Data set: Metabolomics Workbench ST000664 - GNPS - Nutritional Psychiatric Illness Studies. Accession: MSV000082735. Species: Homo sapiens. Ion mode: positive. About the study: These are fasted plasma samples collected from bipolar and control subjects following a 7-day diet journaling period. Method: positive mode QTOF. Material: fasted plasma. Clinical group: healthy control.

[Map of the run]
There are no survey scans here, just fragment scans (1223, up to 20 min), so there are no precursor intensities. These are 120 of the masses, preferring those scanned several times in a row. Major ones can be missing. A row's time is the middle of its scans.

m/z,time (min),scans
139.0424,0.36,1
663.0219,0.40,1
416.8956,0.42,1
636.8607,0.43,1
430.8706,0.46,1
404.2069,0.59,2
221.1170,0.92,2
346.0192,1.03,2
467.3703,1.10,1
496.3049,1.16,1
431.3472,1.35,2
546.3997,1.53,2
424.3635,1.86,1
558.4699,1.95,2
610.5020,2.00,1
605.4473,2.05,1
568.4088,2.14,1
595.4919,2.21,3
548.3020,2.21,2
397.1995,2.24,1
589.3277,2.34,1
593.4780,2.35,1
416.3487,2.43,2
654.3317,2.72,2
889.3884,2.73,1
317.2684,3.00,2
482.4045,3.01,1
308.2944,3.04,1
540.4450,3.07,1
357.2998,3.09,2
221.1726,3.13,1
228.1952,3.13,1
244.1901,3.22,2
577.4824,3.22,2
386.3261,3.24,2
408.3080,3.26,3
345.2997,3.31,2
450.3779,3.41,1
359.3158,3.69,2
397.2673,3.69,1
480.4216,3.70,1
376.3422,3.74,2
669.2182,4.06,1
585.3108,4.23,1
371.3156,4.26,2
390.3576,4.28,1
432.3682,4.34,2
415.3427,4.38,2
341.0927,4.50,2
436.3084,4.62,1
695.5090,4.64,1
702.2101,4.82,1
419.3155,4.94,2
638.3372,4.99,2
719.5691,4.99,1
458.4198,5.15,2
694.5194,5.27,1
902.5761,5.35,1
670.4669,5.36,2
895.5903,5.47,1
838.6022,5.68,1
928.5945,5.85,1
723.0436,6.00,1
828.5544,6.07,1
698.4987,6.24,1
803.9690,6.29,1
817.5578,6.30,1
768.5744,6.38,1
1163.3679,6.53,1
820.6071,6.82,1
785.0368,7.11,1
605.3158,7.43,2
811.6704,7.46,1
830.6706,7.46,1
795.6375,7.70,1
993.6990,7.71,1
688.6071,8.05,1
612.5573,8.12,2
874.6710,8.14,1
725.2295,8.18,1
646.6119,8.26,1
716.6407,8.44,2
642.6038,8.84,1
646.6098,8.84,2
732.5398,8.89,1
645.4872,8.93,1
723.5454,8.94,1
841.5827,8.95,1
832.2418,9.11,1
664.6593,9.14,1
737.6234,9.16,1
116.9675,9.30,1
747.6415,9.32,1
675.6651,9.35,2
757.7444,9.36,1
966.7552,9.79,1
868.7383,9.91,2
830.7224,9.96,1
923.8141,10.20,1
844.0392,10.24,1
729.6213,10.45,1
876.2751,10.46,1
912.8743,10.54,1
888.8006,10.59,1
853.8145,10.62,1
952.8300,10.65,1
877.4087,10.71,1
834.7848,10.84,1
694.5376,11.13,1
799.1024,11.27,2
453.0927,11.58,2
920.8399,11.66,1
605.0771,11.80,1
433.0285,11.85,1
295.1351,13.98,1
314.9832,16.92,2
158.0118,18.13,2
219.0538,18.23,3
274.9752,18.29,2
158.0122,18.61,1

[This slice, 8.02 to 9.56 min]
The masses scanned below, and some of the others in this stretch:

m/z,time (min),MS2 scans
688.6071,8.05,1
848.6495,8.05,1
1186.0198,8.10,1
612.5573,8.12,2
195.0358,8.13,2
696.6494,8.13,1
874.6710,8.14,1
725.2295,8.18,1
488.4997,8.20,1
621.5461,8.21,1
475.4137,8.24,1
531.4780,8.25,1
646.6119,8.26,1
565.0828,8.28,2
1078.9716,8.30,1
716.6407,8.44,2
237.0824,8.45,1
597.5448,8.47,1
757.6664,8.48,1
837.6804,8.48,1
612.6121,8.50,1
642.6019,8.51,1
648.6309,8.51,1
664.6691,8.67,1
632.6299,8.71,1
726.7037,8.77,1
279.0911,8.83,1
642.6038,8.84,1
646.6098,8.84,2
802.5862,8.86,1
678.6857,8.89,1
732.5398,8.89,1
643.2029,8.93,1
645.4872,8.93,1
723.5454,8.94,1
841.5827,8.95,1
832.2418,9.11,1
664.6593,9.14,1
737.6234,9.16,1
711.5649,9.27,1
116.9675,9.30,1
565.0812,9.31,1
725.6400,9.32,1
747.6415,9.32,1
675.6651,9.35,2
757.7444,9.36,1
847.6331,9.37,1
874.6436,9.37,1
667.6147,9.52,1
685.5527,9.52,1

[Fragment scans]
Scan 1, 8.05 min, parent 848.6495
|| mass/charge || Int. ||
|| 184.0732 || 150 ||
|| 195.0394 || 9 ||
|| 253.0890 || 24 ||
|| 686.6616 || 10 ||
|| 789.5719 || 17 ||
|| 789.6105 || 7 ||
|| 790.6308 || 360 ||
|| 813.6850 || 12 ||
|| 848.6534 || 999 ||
Best ion formula, uncertain: C50H91NO7P+. This scan alone may not settle the call.

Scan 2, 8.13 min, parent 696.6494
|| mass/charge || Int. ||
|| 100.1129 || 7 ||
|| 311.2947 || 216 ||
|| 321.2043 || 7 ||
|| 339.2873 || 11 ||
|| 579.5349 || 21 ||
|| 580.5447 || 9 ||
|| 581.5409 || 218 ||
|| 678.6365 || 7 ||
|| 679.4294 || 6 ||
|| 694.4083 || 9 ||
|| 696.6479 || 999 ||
[M]+ of C43H86NO5; a weak lead is 2-hydroxyethyl-methyl-bis(2-octadecanoyloxyethyl)azanium, CCCCCCCCCCCCCCCCCC(=O)OCC[N+](C)(CCO)CCOC(=O)CCCCCCCCCCCCCCCCC or something close to it.
Peaks:
m/z 311.2947 C20H39O2+
m/z 579.5349 C37H71O4+
m/z 696.6479 C43H86NO5+ precursor
Candidates, with the chance of each:
2-hydroxyethyl-methyl-bis(2-octadecanoyloxyethyl)azanium, CCCCCCCCCCCCCCCCCC(=O)OCC[N+](C)(CCO)CCOC(=O)CCCCCCCCCCCCCCCCC as [M]+, p=41%
CCCCCCCCCCCCCCCCCC(=O)OCCN(CCCO)CCOC(=O)CCCCCCCCCCCCCCCCC as [M+H]+, p=7%
something else, p=52%

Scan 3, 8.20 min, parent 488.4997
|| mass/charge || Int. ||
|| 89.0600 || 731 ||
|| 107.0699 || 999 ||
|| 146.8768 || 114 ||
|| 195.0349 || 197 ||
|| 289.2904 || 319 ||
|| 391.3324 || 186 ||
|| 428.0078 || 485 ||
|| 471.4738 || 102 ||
Precursor loses NH3 to 471.4738. Small ions: 107.0699 C4H11O3+, 89.0600 C4H9O2+.

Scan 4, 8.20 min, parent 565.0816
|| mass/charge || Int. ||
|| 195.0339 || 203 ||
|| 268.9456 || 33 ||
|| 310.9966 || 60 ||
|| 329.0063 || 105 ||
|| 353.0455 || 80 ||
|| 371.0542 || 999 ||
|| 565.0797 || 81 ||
Tentative formulas, best first: C16H27N2O16P2+, score 0.10.

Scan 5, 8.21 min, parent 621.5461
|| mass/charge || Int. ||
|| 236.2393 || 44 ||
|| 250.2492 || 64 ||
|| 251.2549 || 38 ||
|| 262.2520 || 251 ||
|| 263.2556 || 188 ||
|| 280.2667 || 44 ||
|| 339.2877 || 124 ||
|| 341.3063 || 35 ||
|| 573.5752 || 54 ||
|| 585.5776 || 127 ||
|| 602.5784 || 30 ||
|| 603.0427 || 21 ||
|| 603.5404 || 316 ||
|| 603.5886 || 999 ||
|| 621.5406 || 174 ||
Best ion formula, uncertain: C39H73O5+. Some main peaks are unassigned, so the spectrum may be mixed.

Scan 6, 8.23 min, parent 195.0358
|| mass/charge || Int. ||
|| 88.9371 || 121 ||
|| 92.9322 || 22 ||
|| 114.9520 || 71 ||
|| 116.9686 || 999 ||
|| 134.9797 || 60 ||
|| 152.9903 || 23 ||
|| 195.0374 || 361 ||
Reads as inorganic or metal-containing ion.

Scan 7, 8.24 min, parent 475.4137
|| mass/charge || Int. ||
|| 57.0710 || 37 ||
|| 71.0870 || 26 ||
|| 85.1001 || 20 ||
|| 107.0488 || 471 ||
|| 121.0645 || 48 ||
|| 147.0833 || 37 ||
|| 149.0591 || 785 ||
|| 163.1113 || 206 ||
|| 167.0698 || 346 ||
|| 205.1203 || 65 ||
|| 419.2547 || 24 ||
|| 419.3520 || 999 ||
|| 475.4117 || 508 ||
[M+H]+ of C31H54O3; a weak lead is octadecyl 3-(3-tert-butyl-4-hydroxyphenyl)propanoate, CCCCCCCCCCCCCCCCCCOC(=O)CCc1ccc(O)c(C(C)(C)C)c1 or something close to it. Likely class: Fatty Acyls.
Peaks:
m/z 107.0488 C7H7O+
m/z 121.0645 C8H9O+
m/z 149.0591 C9H9O2+
m/z 163.1113 C11H15O+
m/z 167.0698 C9H11O3+
m/z 419.3520 C27H47O3+
m/z 475.4117 C31H55O3+ precursor

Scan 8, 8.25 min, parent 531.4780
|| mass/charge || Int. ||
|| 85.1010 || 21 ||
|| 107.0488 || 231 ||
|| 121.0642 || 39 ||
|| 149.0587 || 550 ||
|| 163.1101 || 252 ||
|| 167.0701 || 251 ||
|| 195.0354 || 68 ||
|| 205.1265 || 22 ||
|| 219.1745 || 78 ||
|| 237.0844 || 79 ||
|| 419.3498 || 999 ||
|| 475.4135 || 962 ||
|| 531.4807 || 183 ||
Likely Irganox 1076, CCCCCCCCCCCCCCCCCCOC(=O)CCc1cc(C(C)(C)C)c(O)c(C(C)(C)C)c1 or a close isomer (C35H62O3, [M+H]+). Likely class: Fatty Acyls.
Peaks:
m/z 107.0488 C7H7O+
m/z 167.0701 C9H11O3+
m/z 219.1745 C15H23O+
m/z 419.3498 C27H47O3+
m/z 475.4135 C31H55O3+
m/z 531.4807 C35H63O3+ precursor

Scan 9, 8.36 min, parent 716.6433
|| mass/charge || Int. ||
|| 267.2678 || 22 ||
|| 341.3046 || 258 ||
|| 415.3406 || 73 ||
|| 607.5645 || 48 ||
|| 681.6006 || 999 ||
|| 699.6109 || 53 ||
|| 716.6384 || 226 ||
C42H86NO7+; most likely C42H82O7 as [M+NH4]+. No structure assigned. Likely class: Glycerolipids.
Peaks:
m/z 341.3046 C21H41O3+
m/z 415.3406 C24H47O5+
m/z 607.5645 C39H75O4+
m/z 681.6006 C42H81O6+
m/z 699.6109 C42H83O7+
m/z 716.6384 C42H86NO7+ precursor
Candidates for C42H82O7 [M+NH4]+, with the chance of each:
CCCCCCCCCCCCCCCCCC(=O)OCC(O)COCC(O)COC(=O)CCCCCCCCCCCCCCCCC, p=12%
CCCCCCCCCCCCCCCCCC(=O)OCC(COCC(O)CO)OC(=O)CCCCCCCCCCCCCCCCC, p=7%
CCCCCCCCCCCCCCCCCC(=O)OC(CO)COCC(CO)OC(=O)CCCCCCCCCCCCCCCCC, p=6%
CCCCCCCCCCCCCCCCCC(=O)OCC(O)COCC(CO)OC(=O)CCCCCCCCCCCCCCCCC, p=4%
CCCCCCCCCCCCCCCCCC(=O)OCC(COC(=O)CCCCCCCCCCCCCCCCC)OCC(O)CO (in silico), p=3%
something else, p=68%

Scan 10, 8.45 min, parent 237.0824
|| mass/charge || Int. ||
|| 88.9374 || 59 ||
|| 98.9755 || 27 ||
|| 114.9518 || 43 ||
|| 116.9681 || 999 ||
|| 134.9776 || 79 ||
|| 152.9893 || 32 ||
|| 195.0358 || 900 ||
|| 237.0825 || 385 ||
Reads as inorganic or metal-containing ion.

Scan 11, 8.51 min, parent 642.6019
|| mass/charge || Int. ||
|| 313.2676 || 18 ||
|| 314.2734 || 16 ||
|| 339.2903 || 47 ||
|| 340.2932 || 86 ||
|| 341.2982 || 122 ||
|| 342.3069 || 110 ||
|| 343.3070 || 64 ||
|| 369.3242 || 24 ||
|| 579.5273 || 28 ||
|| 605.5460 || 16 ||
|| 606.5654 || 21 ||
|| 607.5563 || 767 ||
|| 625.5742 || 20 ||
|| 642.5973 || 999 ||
Tentative formulas, best first: C39H80NO5+, score 0.66. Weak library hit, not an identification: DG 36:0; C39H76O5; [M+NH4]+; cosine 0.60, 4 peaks.

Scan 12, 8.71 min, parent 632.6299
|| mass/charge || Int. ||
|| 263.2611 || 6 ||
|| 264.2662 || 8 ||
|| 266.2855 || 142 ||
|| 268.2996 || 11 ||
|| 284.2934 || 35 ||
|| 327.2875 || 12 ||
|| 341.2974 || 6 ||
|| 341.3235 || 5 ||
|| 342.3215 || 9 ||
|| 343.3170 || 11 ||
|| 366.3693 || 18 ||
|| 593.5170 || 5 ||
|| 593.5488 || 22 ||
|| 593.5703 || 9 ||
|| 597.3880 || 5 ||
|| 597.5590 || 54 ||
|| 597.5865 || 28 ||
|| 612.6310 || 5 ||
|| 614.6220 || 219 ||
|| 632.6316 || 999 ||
Best ion formula, uncertain: C42H82NO2+.
Peaks:
m/z 266.2855 C18H36N+
m/z 268.2996 C18H38N+
m/z 284.2934 C18H38NO+
m/z 614.6220 C42H80NO+
m/z 632.6316 C42H82NO2+ precursor
Candidates for C42H81NO2 [M+H]+, with the chance of each:
N-[(E,2S,3R)-3-hydroxyoctadec-4-en-2-yl]tetracos-15-enamide, CCCCCCCCC=CCCCCCCCCCCCCCC(=O)NC(C)C(O)C=CCCCCCCCCCCCCC, p=38%
something else, p=62%

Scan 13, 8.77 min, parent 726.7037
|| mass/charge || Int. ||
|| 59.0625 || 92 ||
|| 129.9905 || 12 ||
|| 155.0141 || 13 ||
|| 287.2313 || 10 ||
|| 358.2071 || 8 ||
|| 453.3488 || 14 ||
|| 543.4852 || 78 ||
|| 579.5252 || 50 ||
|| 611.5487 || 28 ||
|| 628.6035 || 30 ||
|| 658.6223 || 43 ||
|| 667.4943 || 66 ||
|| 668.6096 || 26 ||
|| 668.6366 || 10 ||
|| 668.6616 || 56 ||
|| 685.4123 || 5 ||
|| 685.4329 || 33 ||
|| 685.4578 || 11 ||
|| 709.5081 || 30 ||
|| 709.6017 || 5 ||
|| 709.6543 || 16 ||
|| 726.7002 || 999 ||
Best ion formula, uncertain: C49H90NO2+. What was isolated is the M+2 isotope of that ion.

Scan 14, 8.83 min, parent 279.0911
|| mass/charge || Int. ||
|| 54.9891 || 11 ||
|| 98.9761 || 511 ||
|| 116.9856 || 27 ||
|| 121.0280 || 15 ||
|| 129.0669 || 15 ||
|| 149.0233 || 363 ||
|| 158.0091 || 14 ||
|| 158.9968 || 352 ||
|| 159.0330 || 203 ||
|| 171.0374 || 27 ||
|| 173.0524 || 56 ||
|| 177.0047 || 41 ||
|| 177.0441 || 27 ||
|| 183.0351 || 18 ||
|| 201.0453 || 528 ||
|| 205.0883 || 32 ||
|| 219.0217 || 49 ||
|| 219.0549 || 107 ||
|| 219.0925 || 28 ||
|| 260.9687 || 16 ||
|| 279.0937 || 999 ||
Reads as metal adduct ion.

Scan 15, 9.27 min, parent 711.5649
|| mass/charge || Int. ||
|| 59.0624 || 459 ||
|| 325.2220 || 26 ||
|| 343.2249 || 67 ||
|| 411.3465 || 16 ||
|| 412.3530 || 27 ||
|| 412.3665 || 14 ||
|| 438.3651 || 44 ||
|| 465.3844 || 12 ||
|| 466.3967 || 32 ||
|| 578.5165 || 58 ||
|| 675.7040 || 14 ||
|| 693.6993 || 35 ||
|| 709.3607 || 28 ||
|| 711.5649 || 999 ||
Best ion formula, uncertain: C37H80N2O8P+. This ion alone may not settle the call.

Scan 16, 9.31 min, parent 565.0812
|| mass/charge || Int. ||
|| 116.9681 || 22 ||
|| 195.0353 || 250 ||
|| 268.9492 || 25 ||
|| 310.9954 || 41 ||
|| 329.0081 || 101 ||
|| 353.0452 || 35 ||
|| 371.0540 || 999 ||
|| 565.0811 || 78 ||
Tentative formulas, best first: C27H22N2O8PS+, score 0.09.

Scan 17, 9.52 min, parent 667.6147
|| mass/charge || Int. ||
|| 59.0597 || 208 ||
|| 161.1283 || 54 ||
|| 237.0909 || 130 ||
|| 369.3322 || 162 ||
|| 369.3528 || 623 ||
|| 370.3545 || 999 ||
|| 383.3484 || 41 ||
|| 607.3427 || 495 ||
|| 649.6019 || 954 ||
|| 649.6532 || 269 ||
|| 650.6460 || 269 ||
Precursor loses H2O to 649.6019. Tentative formulas, best first: C44H79N2O2+, score 0.85. The first would be C44H78N2O2 as [M+H]+. Assuming C44H79N2O2+: fragments: 649.6019 C44H77N2O+, 369.3528 C27H45+, 161.1283 C7H17N2O2+, 59.0597 C2H7N2+.

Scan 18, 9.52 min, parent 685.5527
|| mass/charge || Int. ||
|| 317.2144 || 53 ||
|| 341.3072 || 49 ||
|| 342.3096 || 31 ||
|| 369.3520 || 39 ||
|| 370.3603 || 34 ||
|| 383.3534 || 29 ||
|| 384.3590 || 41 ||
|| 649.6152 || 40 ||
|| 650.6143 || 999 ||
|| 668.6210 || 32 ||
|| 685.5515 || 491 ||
Composition C45H74NaO3+; not identified further. This ion alone may not settle the call. Some main peaks are unassigned, so the spectrum may be mixed.

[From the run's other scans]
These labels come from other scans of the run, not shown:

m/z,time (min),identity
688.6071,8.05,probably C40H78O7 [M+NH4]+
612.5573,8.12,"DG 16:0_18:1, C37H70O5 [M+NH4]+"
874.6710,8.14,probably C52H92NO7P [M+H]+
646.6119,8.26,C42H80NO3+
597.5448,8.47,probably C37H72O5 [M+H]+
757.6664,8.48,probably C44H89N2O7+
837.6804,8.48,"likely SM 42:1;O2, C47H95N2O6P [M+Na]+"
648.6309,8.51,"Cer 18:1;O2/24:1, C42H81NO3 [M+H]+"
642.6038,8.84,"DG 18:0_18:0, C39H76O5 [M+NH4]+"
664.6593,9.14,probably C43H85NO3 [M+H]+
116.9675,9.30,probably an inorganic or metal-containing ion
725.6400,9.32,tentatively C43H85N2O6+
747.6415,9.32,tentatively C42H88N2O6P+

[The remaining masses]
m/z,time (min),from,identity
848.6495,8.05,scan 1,tentatively C50H91NO7P+
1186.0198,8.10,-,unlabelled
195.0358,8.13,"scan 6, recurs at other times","probably an inorganic or metal-containing ion (perhaps background, or a peak's tail)"
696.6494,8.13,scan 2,"tentatively 2-hydroxyethyl-methyl-bis(2-octadecanoyloxyethyl)azanium or an isomer, C43H86NO5 [M]+, usually a lab contaminant"
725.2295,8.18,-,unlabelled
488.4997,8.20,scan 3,unlabelled
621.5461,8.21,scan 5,tentatively C39H73O5+ (the spectrum may be mixed)
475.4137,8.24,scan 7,"tentatively octadecyl 3-(3-tert-butyl-4-hydroxyphenyl)propanoate or an isomer, C31H54O3 [M+H]+, usually a lab contaminant"
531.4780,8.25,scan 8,"likely Irganox 1076 or an isomer, C35H62O3 [M+H]+, usually a lab contaminant"
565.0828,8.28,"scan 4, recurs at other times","unlabelled (perhaps background, or a peak's tail)"
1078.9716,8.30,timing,"probably [2M+NH4]+ of the molecule that gives 531.4780 (likely Irganox 1076 or an isomer), usually a lab contaminant"
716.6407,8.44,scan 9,probably C42H82O7 [M+NH4]+
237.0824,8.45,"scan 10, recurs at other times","probably an inorganic or metal-containing ion (perhaps background, or a peak's tail)"
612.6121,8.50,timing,probably [M+H-2H2O]+ of the molecule that gives 648.6309 (Cer 18:1;O2/24:1)
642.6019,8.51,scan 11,unlabelled
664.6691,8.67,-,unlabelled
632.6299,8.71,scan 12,tentatively C42H82NO2+
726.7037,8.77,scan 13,perhaps an isotope peak of C49H90NO2+
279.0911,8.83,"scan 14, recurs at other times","probably a metal adduct ion (perhaps background, or a peak's tail)"
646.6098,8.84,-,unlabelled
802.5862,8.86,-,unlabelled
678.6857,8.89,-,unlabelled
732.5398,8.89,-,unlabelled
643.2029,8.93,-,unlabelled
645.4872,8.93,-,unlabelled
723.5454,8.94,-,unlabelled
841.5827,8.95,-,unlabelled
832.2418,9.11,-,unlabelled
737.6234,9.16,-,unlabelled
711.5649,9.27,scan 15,tentatively C37H80N2O8P+
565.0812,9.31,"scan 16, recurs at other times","unlabelled (perhaps background, or a peak's tail)"
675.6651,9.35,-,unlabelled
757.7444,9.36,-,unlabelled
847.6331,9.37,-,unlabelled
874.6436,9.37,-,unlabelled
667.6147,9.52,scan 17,unlabelled
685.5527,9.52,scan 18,probably C45H74NaO3+ (the spectrum may be mixed)

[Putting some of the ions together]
- At 8.25 min, 2 masses probably come from one molecule, likely Irganox 1076 or an isomer (C35H62O3), usually a lab contaminant: 531.4780 [M+H]+ and 1078.9716 [2M+NH4]+.
- At 8.51 min, 2 masses probably come from one molecule, Cer 18:1;O2/24:1 (C42H81NO3): 648.6309 [M+H]+ and 612.6121 [M+H-2H2O]+.